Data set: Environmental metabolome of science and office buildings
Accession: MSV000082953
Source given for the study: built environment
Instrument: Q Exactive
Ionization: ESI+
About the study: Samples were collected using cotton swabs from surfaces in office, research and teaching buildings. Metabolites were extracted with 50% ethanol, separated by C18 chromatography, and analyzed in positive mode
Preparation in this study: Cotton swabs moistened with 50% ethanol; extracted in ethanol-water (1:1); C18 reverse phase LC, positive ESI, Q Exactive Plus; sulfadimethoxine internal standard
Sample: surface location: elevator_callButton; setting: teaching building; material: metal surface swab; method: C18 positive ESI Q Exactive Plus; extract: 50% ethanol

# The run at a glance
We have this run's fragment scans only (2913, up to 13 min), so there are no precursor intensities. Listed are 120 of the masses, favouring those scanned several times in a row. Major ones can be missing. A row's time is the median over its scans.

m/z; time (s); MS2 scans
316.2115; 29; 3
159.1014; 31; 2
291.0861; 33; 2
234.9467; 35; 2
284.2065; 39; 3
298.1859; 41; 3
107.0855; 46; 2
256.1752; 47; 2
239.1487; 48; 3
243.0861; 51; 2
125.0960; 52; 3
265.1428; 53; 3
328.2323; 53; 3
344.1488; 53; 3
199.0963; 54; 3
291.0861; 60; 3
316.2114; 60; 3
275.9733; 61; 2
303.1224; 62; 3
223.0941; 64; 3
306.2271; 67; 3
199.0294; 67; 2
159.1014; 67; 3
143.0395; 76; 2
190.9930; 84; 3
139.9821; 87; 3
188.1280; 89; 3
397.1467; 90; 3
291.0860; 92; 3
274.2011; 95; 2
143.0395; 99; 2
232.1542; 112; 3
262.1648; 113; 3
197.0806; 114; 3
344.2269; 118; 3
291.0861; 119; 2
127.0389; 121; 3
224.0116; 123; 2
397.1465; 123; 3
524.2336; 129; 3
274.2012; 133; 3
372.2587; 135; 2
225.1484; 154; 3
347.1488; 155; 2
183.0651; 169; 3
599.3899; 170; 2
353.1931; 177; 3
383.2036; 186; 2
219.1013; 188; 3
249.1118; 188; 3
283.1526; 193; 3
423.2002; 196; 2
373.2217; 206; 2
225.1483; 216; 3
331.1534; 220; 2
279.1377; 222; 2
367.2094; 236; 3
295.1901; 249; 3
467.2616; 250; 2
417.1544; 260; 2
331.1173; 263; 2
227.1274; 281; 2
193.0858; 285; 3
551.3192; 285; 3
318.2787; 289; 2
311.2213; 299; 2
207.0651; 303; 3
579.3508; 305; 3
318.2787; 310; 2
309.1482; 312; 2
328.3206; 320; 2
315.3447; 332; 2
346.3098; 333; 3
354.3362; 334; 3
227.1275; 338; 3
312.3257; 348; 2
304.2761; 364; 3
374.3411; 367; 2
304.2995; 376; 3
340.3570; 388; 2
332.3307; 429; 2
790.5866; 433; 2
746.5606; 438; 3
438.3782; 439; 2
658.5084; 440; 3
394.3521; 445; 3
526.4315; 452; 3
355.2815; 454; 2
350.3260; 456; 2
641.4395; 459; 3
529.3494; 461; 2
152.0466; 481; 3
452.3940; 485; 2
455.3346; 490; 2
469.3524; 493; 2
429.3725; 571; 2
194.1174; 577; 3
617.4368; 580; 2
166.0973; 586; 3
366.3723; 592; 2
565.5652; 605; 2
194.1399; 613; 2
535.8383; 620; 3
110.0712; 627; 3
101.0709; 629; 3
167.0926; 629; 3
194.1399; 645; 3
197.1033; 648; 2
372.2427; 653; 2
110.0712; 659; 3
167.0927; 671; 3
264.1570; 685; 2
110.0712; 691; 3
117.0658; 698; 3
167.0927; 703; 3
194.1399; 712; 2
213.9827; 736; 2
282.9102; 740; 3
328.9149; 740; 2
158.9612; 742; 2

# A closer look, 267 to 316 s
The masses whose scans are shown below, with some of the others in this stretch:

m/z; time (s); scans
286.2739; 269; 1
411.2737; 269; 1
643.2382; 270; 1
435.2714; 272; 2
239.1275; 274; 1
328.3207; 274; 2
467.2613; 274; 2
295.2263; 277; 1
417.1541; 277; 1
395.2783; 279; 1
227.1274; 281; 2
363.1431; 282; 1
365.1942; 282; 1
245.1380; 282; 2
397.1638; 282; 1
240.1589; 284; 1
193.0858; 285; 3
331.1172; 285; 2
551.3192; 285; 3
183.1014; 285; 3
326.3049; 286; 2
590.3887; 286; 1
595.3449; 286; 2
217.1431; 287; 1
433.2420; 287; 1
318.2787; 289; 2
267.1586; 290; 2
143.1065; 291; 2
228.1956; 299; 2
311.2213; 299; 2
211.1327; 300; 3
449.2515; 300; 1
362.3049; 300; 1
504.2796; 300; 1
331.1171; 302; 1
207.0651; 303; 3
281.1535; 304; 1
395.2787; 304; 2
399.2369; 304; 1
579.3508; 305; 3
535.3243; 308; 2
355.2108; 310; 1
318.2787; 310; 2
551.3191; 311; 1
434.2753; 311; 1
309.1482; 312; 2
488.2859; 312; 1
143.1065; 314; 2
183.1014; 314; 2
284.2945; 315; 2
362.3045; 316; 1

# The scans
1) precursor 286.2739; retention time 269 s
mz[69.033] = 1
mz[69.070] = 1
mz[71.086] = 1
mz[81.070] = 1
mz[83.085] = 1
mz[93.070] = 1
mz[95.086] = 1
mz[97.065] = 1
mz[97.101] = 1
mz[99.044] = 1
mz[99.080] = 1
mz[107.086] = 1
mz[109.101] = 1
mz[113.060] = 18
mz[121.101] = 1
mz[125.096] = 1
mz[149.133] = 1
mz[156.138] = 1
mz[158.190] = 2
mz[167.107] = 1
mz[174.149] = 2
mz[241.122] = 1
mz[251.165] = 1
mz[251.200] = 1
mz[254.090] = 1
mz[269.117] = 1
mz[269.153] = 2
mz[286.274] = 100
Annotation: Likely formula C17H36NO2 ([M]+, ion C17H36NO2+).
Candidates for C17H36NO2 [M]+, with the chance of each:
0.14 CCCCCCCC[N+](C)(C)CCCCCCC(=O)O (in silico)
0.86 other
Peaks:
69.033 C4H5O+
81.070 C6H9+
83.085 C6H11+
93.070 C7H9+
95.086 C7H11+
99.044 C5H7O2+
109.101 C8H13+
113.060 C6H9O2+
158.190 C10H24N+
174.149 C9H20NO2+
286.274 precursor

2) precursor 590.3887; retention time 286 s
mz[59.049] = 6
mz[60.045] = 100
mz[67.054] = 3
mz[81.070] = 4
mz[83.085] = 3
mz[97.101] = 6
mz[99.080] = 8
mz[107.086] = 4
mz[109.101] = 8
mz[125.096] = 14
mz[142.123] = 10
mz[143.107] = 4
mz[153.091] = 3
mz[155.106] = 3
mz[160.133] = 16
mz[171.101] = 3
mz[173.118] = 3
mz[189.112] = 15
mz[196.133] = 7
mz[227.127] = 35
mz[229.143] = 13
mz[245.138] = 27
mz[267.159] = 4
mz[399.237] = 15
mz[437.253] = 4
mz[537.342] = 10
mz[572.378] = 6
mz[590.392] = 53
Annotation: Tentative composition C30H56NO10+. Another ion of the same compound would help confirm this.
Peaks:
59.049 C3H7O+
97.101 C7H13+
99.080 C6H11O+
107.086 C8H11+
109.101 C8H13+
125.096 C8H13O+
143.107 C8H15O2+
160.133 C8H18NO2+
189.112 C9H17O4+
196.133 C11H18NO2+
227.127 C12H19O4+
229.143 C12H21O4+
245.138 C12H21O5+
267.159 C15H23O4+
399.237 C21H35O7+
537.342 C30H49O8+ loss of 2 H2O + NH3
572.378 C30H54NO9+ loss of H2O
590.392 precursor

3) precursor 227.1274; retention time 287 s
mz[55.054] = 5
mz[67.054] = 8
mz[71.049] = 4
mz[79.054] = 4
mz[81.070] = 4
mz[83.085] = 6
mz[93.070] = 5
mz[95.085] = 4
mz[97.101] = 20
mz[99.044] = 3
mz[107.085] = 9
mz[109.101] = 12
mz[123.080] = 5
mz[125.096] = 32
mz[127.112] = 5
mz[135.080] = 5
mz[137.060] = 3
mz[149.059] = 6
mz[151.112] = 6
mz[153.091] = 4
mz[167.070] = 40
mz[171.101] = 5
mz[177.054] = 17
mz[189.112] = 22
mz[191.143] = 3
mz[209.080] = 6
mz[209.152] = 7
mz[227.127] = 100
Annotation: Ion formula C12H19O4+; adduct and structure open. May be an in-source fragment.
Peaks:
55.054 C4H7+
67.054 C5H7+
71.049 C4H7O+
79.054 C6H7+
81.070 C6H9+
83.085 C6H11+
93.070 C7H9+
95.085 C7H11+
97.101 C7H13+
99.044 C5H7O2+
107.085 C8H11+
109.101 C8H13+
123.080 C8H11O+
125.096 C8H13O+
127.112 C8H15O+
135.080 C9H11O+ loss of C3H8O3
137.060 C8H9O2+ loss of C4H10O2
149.059 C9H9O2+
151.112 C10H15O+ loss of C2H4O3
153.091 C9H13O2+ loss of C3H6O2
167.070 C9H11O3+ loss of C3H8O
171.101 C9H15O3+ loss of C3H4O
189.112 C9H17O4+ loss of C3H2
227.127 precursor

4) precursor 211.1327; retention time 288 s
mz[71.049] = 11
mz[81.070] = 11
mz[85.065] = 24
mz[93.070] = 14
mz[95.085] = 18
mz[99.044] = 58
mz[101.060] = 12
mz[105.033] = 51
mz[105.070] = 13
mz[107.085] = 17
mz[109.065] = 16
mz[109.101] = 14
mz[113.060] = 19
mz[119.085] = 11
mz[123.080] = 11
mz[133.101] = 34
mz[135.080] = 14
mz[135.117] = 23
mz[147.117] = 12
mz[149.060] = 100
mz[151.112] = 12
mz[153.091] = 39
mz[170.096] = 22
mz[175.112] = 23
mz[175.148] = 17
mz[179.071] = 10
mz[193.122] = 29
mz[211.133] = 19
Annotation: Ion formula C12H19O3+; adduct and structure open.
Peaks:
71.049 C4H7O+
81.070 C6H9+
85.065 C5H9O+
93.070 C7H9+
95.085 C7H11+
99.044 C5H7O2+
101.060 C5H9O2+
105.033 C7H5O+
105.070 C8H9+
107.085 C8H11+
109.065 C7H9O+
109.101 C8H13+
113.060 C6H9O2+ loss of C6H10O
119.085 C9H11+ loss of C3H8O3
123.080 C8H11O+ loss of C4H8O2
133.101 C10H13+ loss of C2H6O3
135.080 C9H11O+ loss of C3H8O2
135.117 C10H15+ loss of C2H4O3
147.117 C11H15+ loss of CH2O2 + H2O
149.060 C9H9O2+
151.112 C10H15O+ loss of C2H4O2
153.091 C9H13O2+ loss of C3H6O
175.112 C12H15O+ loss of 2 H2O
193.122 C12H17O2+ loss of H2O
211.133 precursor

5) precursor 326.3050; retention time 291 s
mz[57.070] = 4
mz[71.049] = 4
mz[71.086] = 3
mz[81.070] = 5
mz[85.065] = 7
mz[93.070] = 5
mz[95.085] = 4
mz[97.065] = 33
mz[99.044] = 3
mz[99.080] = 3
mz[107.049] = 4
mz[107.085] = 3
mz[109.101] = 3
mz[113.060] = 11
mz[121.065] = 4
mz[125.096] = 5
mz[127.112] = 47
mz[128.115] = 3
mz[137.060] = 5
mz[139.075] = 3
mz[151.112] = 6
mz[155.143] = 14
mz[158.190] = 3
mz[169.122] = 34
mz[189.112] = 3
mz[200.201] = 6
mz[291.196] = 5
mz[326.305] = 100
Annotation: Tentative composition C20H40NO2+.
Peaks:
57.070 C4H9+
71.049 C4H7O+
71.086 C5H11+
81.070 C6H9+
85.065 C5H9O+
93.070 C7H9+
95.085 C7H11+
97.065 C6H9O+
99.044 C5H7O2+
99.080 C6H11O+
107.049 C7H7O+
107.085 C8H11+
109.101 C8H13+
113.060 C6H9O2+
121.065 C8H9O+
125.096 C8H13O+
127.112 C8H15O+
139.075 C8H11O2+
151.112 C10H15O+
155.143 C10H19O+
158.190 C10H24N+
169.122 C10H17O2+
200.201 C12H26NO+
326.305 precursor

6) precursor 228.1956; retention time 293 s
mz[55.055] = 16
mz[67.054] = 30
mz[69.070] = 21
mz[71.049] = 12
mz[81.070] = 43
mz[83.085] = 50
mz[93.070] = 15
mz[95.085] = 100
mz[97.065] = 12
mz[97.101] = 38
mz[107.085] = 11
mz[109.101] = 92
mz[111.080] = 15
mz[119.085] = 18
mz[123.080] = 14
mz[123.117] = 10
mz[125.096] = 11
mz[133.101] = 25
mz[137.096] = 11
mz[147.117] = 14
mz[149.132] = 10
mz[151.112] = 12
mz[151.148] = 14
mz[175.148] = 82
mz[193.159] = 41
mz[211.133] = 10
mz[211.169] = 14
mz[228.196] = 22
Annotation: Ion formula C13H26NO2+; adduct and structure open.
Peaks:
55.055 C4H7+
67.054 C5H7+
69.070 C5H9+
71.049 C4H7O+
81.070 C6H9+
83.085 C6H11+
93.070 C7H9+
95.085 C7H11+
97.065 C6H9O+
97.101 C7H13+
107.085 C8H11+
109.101 C8H13+
111.080 C7H11O+
119.085 C9H11+
123.080 C8H11O+
123.117 C9H15+
125.096 C8H13O+
133.101 C10H13+
147.117 C11H15+
149.132 C11H17+
151.112 C10H15O+
151.148 C11H19+ loss of C2H7NO2
175.148 C13H19+ loss of 2 H2O + NH3
193.159 C13H21O+ loss of H2O + NH3
211.169 C13H23O2+ loss of NH3
228.196 precursor

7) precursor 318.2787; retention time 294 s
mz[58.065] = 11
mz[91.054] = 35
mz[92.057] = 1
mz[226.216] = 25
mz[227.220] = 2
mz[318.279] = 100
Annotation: Ion formula C21H36NO+; adduct and structure open. Class: Benzene and substituted derivatives.
Peaks:
58.065 C3H8N+
91.054 C7H7+
226.216 C14H28NO+ loss of C7H8
318.279 precursor

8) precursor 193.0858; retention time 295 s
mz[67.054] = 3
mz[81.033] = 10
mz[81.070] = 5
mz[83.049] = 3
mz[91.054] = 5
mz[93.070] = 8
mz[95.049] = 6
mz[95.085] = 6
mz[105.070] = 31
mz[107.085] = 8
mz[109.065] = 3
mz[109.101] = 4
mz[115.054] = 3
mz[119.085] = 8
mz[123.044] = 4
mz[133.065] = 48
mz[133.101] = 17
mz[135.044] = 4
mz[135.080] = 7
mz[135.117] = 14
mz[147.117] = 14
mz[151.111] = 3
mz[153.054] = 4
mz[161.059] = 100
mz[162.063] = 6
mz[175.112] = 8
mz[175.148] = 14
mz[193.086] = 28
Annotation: Ion formula C11H13O3+; adduct and structure open.
Peaks:
81.033 C5H5O+
81.070 C6H9+
91.054 C7H7+
93.070 C7H9+
95.049 C6H7O+ loss of C5H6O2
95.085 C7H11+ loss of C4H2O3
105.070 C8H9+ loss of C3H4O3
107.085 C8H11+ loss of C3H2O3
109.101 C8H13+ loss of C3O3
119.085 C9H11+ loss of C2H2O3
133.065 C9H9O+ loss of C2H4O2
135.080 C9H11O+ loss of C2H2O2
153.054 C8H9O3+ loss of C3H4
161.059 C10H9O2+ loss of CH4O
193.086 precursor

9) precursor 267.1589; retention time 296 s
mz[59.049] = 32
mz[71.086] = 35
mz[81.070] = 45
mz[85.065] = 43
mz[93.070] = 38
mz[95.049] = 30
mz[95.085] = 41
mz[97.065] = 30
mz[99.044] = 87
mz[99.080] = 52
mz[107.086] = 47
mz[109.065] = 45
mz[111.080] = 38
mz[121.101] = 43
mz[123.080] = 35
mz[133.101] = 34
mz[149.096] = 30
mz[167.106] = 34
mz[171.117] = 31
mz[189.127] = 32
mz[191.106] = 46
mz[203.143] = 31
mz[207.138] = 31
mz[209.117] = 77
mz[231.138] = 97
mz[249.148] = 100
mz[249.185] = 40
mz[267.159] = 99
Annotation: Ion formula C15H23O4+; adduct and structure open.
Peaks:
59.049 C3H7O+
71.086 C5H11+
81.070 C6H9+
85.065 C5H9O+
93.070 C7H9+
95.049 C6H7O+
95.085 C7H11+
97.065 C6H9O+
99.044 C5H7O2+
99.080 C6H11O+
107.086 C8H11+
109.065 C7H9O+
111.080 C7H11O+
121.101 C9H13+
123.080 C8H11O+
133.101 C10H13+
149.096 C10H13O+
167.106 C10H15O2+
171.117 C13H15+
189.127 C13H17O+ loss of C2H6O3
191.106 C12H15O2+ loss of C3H8O2
203.143 C14H19O+ loss of CH2O2 + H2O
207.138 C13H19O2+ loss of C2H4O2
209.117 C12H17O3+ loss of C3H6O
231.138 C15H19O2+ loss of 2 H2O
249.148 C15H21O3+ loss of H2O
267.159 precursor

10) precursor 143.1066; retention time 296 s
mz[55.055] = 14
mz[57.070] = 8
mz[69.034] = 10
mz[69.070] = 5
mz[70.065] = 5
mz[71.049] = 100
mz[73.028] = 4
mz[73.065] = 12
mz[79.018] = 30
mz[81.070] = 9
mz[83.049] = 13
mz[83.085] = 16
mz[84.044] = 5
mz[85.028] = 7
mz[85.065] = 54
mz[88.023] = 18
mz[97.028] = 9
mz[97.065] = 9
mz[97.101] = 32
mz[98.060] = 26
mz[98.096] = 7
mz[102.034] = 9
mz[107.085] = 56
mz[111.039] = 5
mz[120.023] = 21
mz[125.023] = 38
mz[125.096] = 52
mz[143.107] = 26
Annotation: Ion formula C8H15O2+; adduct and structure open.
Peaks:
55.055 C4H7+ loss of C4H8O2
57.070 C4H9+ loss of C4H6O2
69.034 C4H5O+ loss of C4H10O
69.070 C5H9+ loss of C3H6O2
71.049 C4H7O+ loss of C4H8O
73.028 C3H5O2+ loss of C5H10
73.065 C4H9O+ loss of C4H6O
81.070 C6H9+ loss of C2H6O2
83.049 C5H7O+ loss of C3H8O
83.085 C6H11+ loss of C2H4O2
85.028 C4H5O2+ loss of C4H10
85.065 C5H9O+ loss of C3H6O
97.065 C6H9O+ loss of C2H6O
97.101 C7H13+ loss of CH2O2
107.085 C8H11+ loss of 2 H2O
125.096 C8H13O+ loss of H2O
143.107 precursor

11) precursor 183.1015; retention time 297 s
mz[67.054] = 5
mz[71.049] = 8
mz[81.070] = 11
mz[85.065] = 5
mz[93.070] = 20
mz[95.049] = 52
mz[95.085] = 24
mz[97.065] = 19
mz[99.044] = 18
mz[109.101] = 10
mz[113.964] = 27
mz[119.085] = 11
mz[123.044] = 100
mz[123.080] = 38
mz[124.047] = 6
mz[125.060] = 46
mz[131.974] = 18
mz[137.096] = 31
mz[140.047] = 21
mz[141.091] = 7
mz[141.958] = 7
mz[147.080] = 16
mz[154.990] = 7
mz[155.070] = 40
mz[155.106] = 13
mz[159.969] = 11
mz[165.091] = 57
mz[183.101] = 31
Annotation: Ion formula C10H15O3+; adduct and structure open.
Peaks:
67.054 C5H7+
71.049 C4H7O+
81.070 C6H9+
85.065 C5H9O+ loss of C5H6O2
93.070 C7H9+ loss of C3H6O3
95.049 C6H7O+ loss of C4H8O2
95.085 C7H11+ loss of C3H4O3
97.065 C6H9O+ loss of C4H6O2
99.044 C5H7O2+ loss of C5H8O
109.101 C8H13+ loss of C2H2O3
119.085 C9H11+ loss of CH2O2 + H2O
123.044 C7H7O2+ loss of C3H8O
123.080 C8H11O+ loss of C2H4O2
125.060 C7H9O2+ loss of C3H6O
137.096 C9H13O+ loss of CH2O2
140.047 C7H8O3+•
141.091 C8H13O2+ loss of C2H2O
147.080 C10H11O+ loss of 2 H2O
155.070 C8H11O3+ loss of C2H4
155.106 C9H15O2+ loss of CO
165.091 C10H13O2+ loss of H2O
183.101 precursor

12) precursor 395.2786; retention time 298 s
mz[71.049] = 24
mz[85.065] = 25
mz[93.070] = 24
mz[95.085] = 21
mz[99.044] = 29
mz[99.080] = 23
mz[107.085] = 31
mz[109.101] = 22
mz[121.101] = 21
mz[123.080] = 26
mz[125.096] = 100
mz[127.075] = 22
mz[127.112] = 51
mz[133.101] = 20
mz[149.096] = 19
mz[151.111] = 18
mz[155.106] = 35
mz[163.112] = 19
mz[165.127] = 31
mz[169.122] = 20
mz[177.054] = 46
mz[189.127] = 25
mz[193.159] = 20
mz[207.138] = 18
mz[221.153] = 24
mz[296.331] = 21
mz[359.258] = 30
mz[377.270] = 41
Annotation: Ion formula C23H39O5+; adduct and structure open.
Peaks:
71.049 C4H7O+
85.065 C5H9O+
93.070 C7H9+
95.085 C7H11+
99.044 C5H7O2+
99.080 C6H11O+
107.085 C8H11+
109.101 C8H13+
121.101 C9H13+
123.080 C8H11O+
125.096 C8H13O+
127.075 C7H11O2+
127.112 C8H15O+
133.101 C10H13+
149.096 C10H13O+
151.111 C10H15O+
155.106 C9H15O2+
163.112 C11H15O+
165.127 C11H17O+
169.122 C10H17O2+
177.054 C10H9O3+
189.127 C13H17O+
193.159 C13H21O+
207.138 C13H19O2+
221.153 C14H21O2+
359.258 C23H35O3+ loss of 2 H2O

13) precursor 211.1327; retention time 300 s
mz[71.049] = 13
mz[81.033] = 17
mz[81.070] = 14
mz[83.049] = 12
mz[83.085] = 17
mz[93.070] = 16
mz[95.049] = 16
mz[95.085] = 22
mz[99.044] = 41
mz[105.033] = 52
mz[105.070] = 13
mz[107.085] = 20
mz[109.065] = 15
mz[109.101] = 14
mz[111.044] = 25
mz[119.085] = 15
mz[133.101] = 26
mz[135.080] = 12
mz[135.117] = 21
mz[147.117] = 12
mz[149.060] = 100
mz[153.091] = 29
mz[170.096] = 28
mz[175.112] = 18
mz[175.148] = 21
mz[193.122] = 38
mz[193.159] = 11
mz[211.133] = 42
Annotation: Ion formula C12H19O3+; adduct and structure open.
Peaks:
71.049 C4H7O+
81.033 C5H5O+
81.070 C6H9+
83.049 C5H7O+
83.085 C6H11+
93.070 C7H9+
95.049 C6H7O+
95.085 C7H11+
99.044 C5H7O2+
105.033 C7H5O+
105.070 C8H9+
107.085 C8H11+
109.065 C7H9O+
109.101 C8H13+
111.044 C6H7O2+
119.085 C9H11+ loss of C3H8O3
133.101 C10H13+ loss of C2H6O3
135.080 C9H11O+ loss of C3H8O2
135.117 C10H15+ loss of C2H4O3
147.117 C11H15+ loss of CH2O2 + H2O
149.060 C9H9O2+
153.091 C9H13O2+ loss of C3H6O
175.112 C12H15O+ loss of 2 H2O
193.122 C12H17O2+ loss of H2O
211.133 precursor

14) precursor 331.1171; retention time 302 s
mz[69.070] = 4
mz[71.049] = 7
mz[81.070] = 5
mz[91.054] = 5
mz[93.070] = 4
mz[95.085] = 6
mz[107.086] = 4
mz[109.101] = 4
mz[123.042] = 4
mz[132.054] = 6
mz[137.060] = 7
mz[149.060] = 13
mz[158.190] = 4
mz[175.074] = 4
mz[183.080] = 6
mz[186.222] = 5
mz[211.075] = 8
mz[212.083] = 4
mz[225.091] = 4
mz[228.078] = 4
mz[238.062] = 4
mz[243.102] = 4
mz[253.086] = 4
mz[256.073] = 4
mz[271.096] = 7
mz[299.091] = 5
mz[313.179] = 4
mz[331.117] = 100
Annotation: Ion formula C18H19O6+; adduct and structure open.
Peaks:
69.070 C5H9+
71.049 C4H7O+
81.070 C6H9+
91.054 C7H7+
93.070 C7H9+
95.085 C7H11+
107.086 C8H11+
109.101 C8H13+
137.060 C8H9O2+
149.060 C9H9O2+
183.080 C13H11O+
211.075 C14H11O2+
212.083 C14H12O2+•
225.091 C15H13O2+
228.078 C14H12O3+•
238.062 C15H10O3+•
243.102 C15H15O3+ loss of C3H4O3
253.086 C16H13O3+ loss of C2H6O3
256.073 C15H12O4+•
271.096 C16H15O4+ loss of C2H4O2
299.091 C17H15O5+ loss of CH4O
331.117 precursor

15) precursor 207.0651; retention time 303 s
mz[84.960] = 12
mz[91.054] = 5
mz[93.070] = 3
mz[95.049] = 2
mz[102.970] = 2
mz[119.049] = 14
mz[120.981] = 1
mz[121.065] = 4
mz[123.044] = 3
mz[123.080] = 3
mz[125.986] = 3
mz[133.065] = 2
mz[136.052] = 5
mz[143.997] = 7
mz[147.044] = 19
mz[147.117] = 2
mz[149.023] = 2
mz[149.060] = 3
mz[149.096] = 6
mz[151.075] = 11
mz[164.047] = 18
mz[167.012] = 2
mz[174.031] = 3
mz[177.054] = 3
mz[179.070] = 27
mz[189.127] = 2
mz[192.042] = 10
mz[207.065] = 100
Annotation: Ion formula C11H11O4+; adduct and structure open.
Peaks:
91.054 C7H7+
93.070 C7H9+
95.049 C6H7O+
119.049 C8H7O+ loss of C3H4O3
121.065 C8H9O+ loss of C3H2O3
123.044 C7H7O2+ loss of C4H4O2
123.080 C8H11O+ loss of C3O3
133.065 C9H9O+ loss of C2H2O3
136.052 C8H8O2+•
147.044 C9H7O2+ loss of C2H4O2
149.023 C8H5O3+ loss of C3H6O
149.060 C9H9O2+ loss of C2H2O2
151.075 C9H11O2+ loss of C2O2
164.047 C9H8O3+•
174.031 C10H6O3+•
177.054 C10H9O3+ loss of CH2O
179.070 C10H11O3+ loss of CO
192.042 C10H8O4+•
207.065 precursor

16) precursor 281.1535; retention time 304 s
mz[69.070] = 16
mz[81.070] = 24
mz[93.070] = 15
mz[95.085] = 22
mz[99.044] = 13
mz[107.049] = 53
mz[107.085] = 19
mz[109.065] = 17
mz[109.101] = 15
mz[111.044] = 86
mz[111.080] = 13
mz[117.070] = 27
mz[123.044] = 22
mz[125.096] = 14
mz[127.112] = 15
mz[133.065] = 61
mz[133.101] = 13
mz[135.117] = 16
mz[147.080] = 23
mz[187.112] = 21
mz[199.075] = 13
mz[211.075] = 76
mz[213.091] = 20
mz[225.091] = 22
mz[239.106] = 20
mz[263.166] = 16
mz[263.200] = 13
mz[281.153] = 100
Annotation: Tentative composition C19H21O2+.
Peaks:
69.070 C5H9+
81.070 C6H9+
93.070 C7H9+
95.085 C7H11+
99.044 C5H7O2+
107.049 C7H7O+
107.085 C8H11+
109.065 C7H9O+
109.101 C8H13+
111.044 C6H7O2+
111.080 C7H11O+
117.070 C9H9+
123.044 C7H7O2+
125.096 C8H13O+
127.112 C8H15O+
133.065 C9H9O+
133.101 C10H13+
135.117 C10H15+
147.080 C10H11O+
187.112 C13H15O+ loss of C6H6O
199.075 C13H11O2+ loss of C6H10
211.075 C14H11O2+ loss of C5H10
213.091 C14H13O2+ loss of C5H8
225.091 C15H13O2+ loss of C4H8
239.106 C16H15O2+ loss of C3H6
281.153 precursor

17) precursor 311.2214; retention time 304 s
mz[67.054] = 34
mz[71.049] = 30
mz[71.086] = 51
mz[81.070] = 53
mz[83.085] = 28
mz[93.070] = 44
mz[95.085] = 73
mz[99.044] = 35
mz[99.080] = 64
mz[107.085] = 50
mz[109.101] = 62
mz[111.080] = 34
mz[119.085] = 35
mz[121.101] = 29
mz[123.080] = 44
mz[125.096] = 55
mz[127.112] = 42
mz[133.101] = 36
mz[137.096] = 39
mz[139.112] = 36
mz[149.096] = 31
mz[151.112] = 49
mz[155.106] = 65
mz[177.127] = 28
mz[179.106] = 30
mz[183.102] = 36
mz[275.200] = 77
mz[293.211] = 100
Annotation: Ion formula C18H31O4+; adduct and structure open.
Peaks:
67.054 C5H7+
71.049 C4H7O+
71.086 C5H11+
81.070 C6H9+
83.085 C6H11+
93.070 C7H9+
95.085 C7H11+
99.044 C5H7O2+
99.080 C6H11O+
107.085 C8H11+
109.101 C8H13+
111.080 C7H11O+
119.085 C9H11+
121.101 C9H13+
123.080 C8H11O+
125.096 C8H13O+
127.112 C8H15O+
133.101 C10H13+
137.096 C9H13O+
139.112 C9H15O+
149.096 C10H13O+
151.112 C10H15O+
155.106 C9H15O2+
177.127 C12H17O+
179.106 C11H15O2+
183.102 C10H15O3+
275.200 C18H27O2+ loss of 2 H2O
293.211 C18H29O3+ loss of H2O

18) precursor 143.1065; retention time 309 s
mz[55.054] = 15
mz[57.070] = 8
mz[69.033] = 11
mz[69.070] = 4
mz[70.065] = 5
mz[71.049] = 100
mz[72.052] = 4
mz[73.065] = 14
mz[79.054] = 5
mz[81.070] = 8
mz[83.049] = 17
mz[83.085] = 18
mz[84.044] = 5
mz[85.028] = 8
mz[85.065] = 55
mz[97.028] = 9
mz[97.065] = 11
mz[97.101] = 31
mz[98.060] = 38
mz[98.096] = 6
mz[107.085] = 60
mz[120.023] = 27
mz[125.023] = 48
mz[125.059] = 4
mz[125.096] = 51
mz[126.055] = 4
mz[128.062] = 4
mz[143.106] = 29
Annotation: Ion formula C8H15O2+; adduct and structure open.
Peaks:
55.054 C4H7+ loss of C4H8O2
57.070 C4H9+ loss of C4H6O2
69.033 C4H5O+ loss of C4H10O
69.070 C5H9+ loss of C3H6O2
71.049 C4H7O+ loss of C4H8O
73.065 C4H9O+ loss of C4H6O
79.054 C6H7+
81.070 C6H9+ loss of C2H6O2
83.049 C5H7O+ loss of C3H8O
83.085 C6H11+ loss of C2H4O2
85.028 C4H5O2+ loss of C4H10
85.065 C5H9O+ loss of C3H6O
97.065 C6H9O+ loss of C2H6O
97.101 C7H13+ loss of CH2O2
107.085 C8H11+ loss of 2 H2O
125.096 C8H13O+ loss of H2O
143.106 precursor

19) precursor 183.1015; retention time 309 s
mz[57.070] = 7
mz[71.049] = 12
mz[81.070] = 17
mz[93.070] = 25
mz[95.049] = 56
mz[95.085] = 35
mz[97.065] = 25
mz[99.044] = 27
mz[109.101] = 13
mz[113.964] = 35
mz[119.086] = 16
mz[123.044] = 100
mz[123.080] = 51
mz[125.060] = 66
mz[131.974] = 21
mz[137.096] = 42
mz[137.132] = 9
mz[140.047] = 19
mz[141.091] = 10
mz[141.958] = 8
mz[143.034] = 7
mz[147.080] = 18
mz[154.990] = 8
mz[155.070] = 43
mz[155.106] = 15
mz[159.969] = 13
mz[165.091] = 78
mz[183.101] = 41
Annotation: Ion formula C10H15O3+; adduct and structure open.
Peaks:
57.070 C4H9+
71.049 C4H7O+
81.070 C6H9+
93.070 C7H9+ loss of C3H6O3
95.049 C6H7O+ loss of C4H8O2
95.085 C7H11+ loss of C3H4O3
97.065 C6H9O+ loss of C4H6O2
99.044 C5H7O2+ loss of C5H8O
109.101 C8H13+ loss of C2H2O3
119.086 C9H11+ loss of CH2O2 + H2O
123.044 C7H7O2+ loss of C3H8O
123.080 C8H11O+ loss of C2H4O2
125.060 C7H9O2+ loss of C3H6O
137.096 C9H13O+ loss of CH2O2
140.047 C7H8O3+•
141.091 C8H13O2+ loss of C2H2O
147.080 C10H11O+ loss of 2 H2O
155.070 C8H11O3+ loss of C2H4
155.106 C9H15O2+ loss of CO
165.091 C10H13O2+ loss of H2O
183.101 precursor

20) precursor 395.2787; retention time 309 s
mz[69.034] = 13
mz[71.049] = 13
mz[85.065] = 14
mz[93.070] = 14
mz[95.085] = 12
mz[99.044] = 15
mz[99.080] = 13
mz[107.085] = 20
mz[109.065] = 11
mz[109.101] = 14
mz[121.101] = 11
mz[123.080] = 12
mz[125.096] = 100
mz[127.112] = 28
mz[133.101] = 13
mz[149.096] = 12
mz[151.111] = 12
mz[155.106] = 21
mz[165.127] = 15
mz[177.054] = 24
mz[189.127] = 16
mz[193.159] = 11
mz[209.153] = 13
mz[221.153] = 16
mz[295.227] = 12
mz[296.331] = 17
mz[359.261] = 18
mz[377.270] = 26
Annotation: Ion formula C23H39O5+; adduct and structure open.
Peaks:
69.034 C4H5O+
71.049 C4H7O+
85.065 C5H9O+
93.070 C7H9+
95.085 C7H11+
99.044 C5H7O2+
99.080 C6H11O+
107.085 C8H11+
109.065 C7H9O+
109.101 C8H13+
121.101 C9H13+
123.080 C8H11O+
125.096 C8H13O+
127.112 C8H15O+
133.101 C10H13+
149.096 C10H13O+
151.111 C10H15O+
155.106 C9H15O2+
165.127 C11H17O+
177.054 C10H9O3+
189.127 C13H17O+
193.159 C13H21O+
209.153 C13H21O2+
221.153 C14H21O2+
295.227 C18H31O3+

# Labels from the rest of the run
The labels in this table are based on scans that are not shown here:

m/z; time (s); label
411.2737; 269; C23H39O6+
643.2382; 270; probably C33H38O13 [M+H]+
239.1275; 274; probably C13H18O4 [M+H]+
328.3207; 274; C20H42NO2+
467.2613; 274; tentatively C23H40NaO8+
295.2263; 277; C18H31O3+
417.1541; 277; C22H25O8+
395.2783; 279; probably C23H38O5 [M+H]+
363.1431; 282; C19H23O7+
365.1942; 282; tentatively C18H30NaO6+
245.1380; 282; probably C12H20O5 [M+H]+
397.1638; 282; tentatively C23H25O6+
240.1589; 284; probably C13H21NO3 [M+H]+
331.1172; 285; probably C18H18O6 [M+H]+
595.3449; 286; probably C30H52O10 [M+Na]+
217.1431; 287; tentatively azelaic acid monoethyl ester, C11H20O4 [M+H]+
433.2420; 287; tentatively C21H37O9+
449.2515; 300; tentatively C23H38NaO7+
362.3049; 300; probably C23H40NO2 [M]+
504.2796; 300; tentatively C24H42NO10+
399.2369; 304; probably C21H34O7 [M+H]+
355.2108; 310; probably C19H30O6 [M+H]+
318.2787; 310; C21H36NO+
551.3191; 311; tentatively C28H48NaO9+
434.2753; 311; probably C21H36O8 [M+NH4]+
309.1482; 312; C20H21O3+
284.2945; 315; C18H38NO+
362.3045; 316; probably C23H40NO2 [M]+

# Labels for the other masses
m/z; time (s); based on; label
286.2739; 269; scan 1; probably C17H36NO2 [M]+
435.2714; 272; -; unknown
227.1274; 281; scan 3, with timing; probably [M+H-H2O]+ of the molecule that gives 245.1380 (C12H20O5)
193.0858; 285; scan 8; C11H13O3+
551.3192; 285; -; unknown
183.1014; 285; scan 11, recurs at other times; C10H15O3+ (perhaps background, or a peak's tail)
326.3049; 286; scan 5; tentatively C20H40NO2+
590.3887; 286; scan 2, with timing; probably [M+NH4]+ of the molecule that gives 595.3449 (C30H52O10)
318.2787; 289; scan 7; C21H36NO+
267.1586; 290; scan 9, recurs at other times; C15H23O4+ (perhaps background, or a peak's tail)
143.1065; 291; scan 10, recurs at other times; C8H15O2+ (perhaps background, or a peak's tail)
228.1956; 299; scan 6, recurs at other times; C13H26NO2+ (perhaps background, or a peak's tail)
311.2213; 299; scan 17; C18H31O4+
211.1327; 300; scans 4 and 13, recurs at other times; C12H19O3+ (perhaps background, or a peak's tail)
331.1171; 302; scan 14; C18H19O6+
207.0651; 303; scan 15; C11H11O4+
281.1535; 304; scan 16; tentatively C19H21O2+
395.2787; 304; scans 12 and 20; C23H39O5+
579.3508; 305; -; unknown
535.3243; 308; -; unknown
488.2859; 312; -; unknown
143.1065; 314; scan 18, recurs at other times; C8H15O2+ (perhaps background, or a peak's tail)
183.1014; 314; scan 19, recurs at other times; C10H15O3+ (perhaps background, or a peak's tail)

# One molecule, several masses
- At 282 s, 2 masses probably come from one molecule, C12H20O5: 245.1380 [M+H]+ and 227.1274 [M+H-H2O]+.
- At 286 s, 2 masses probably come from one molecule, C30H52O10: 595.3449 [M+Na]+ and 590.3887 [M+NH4]+.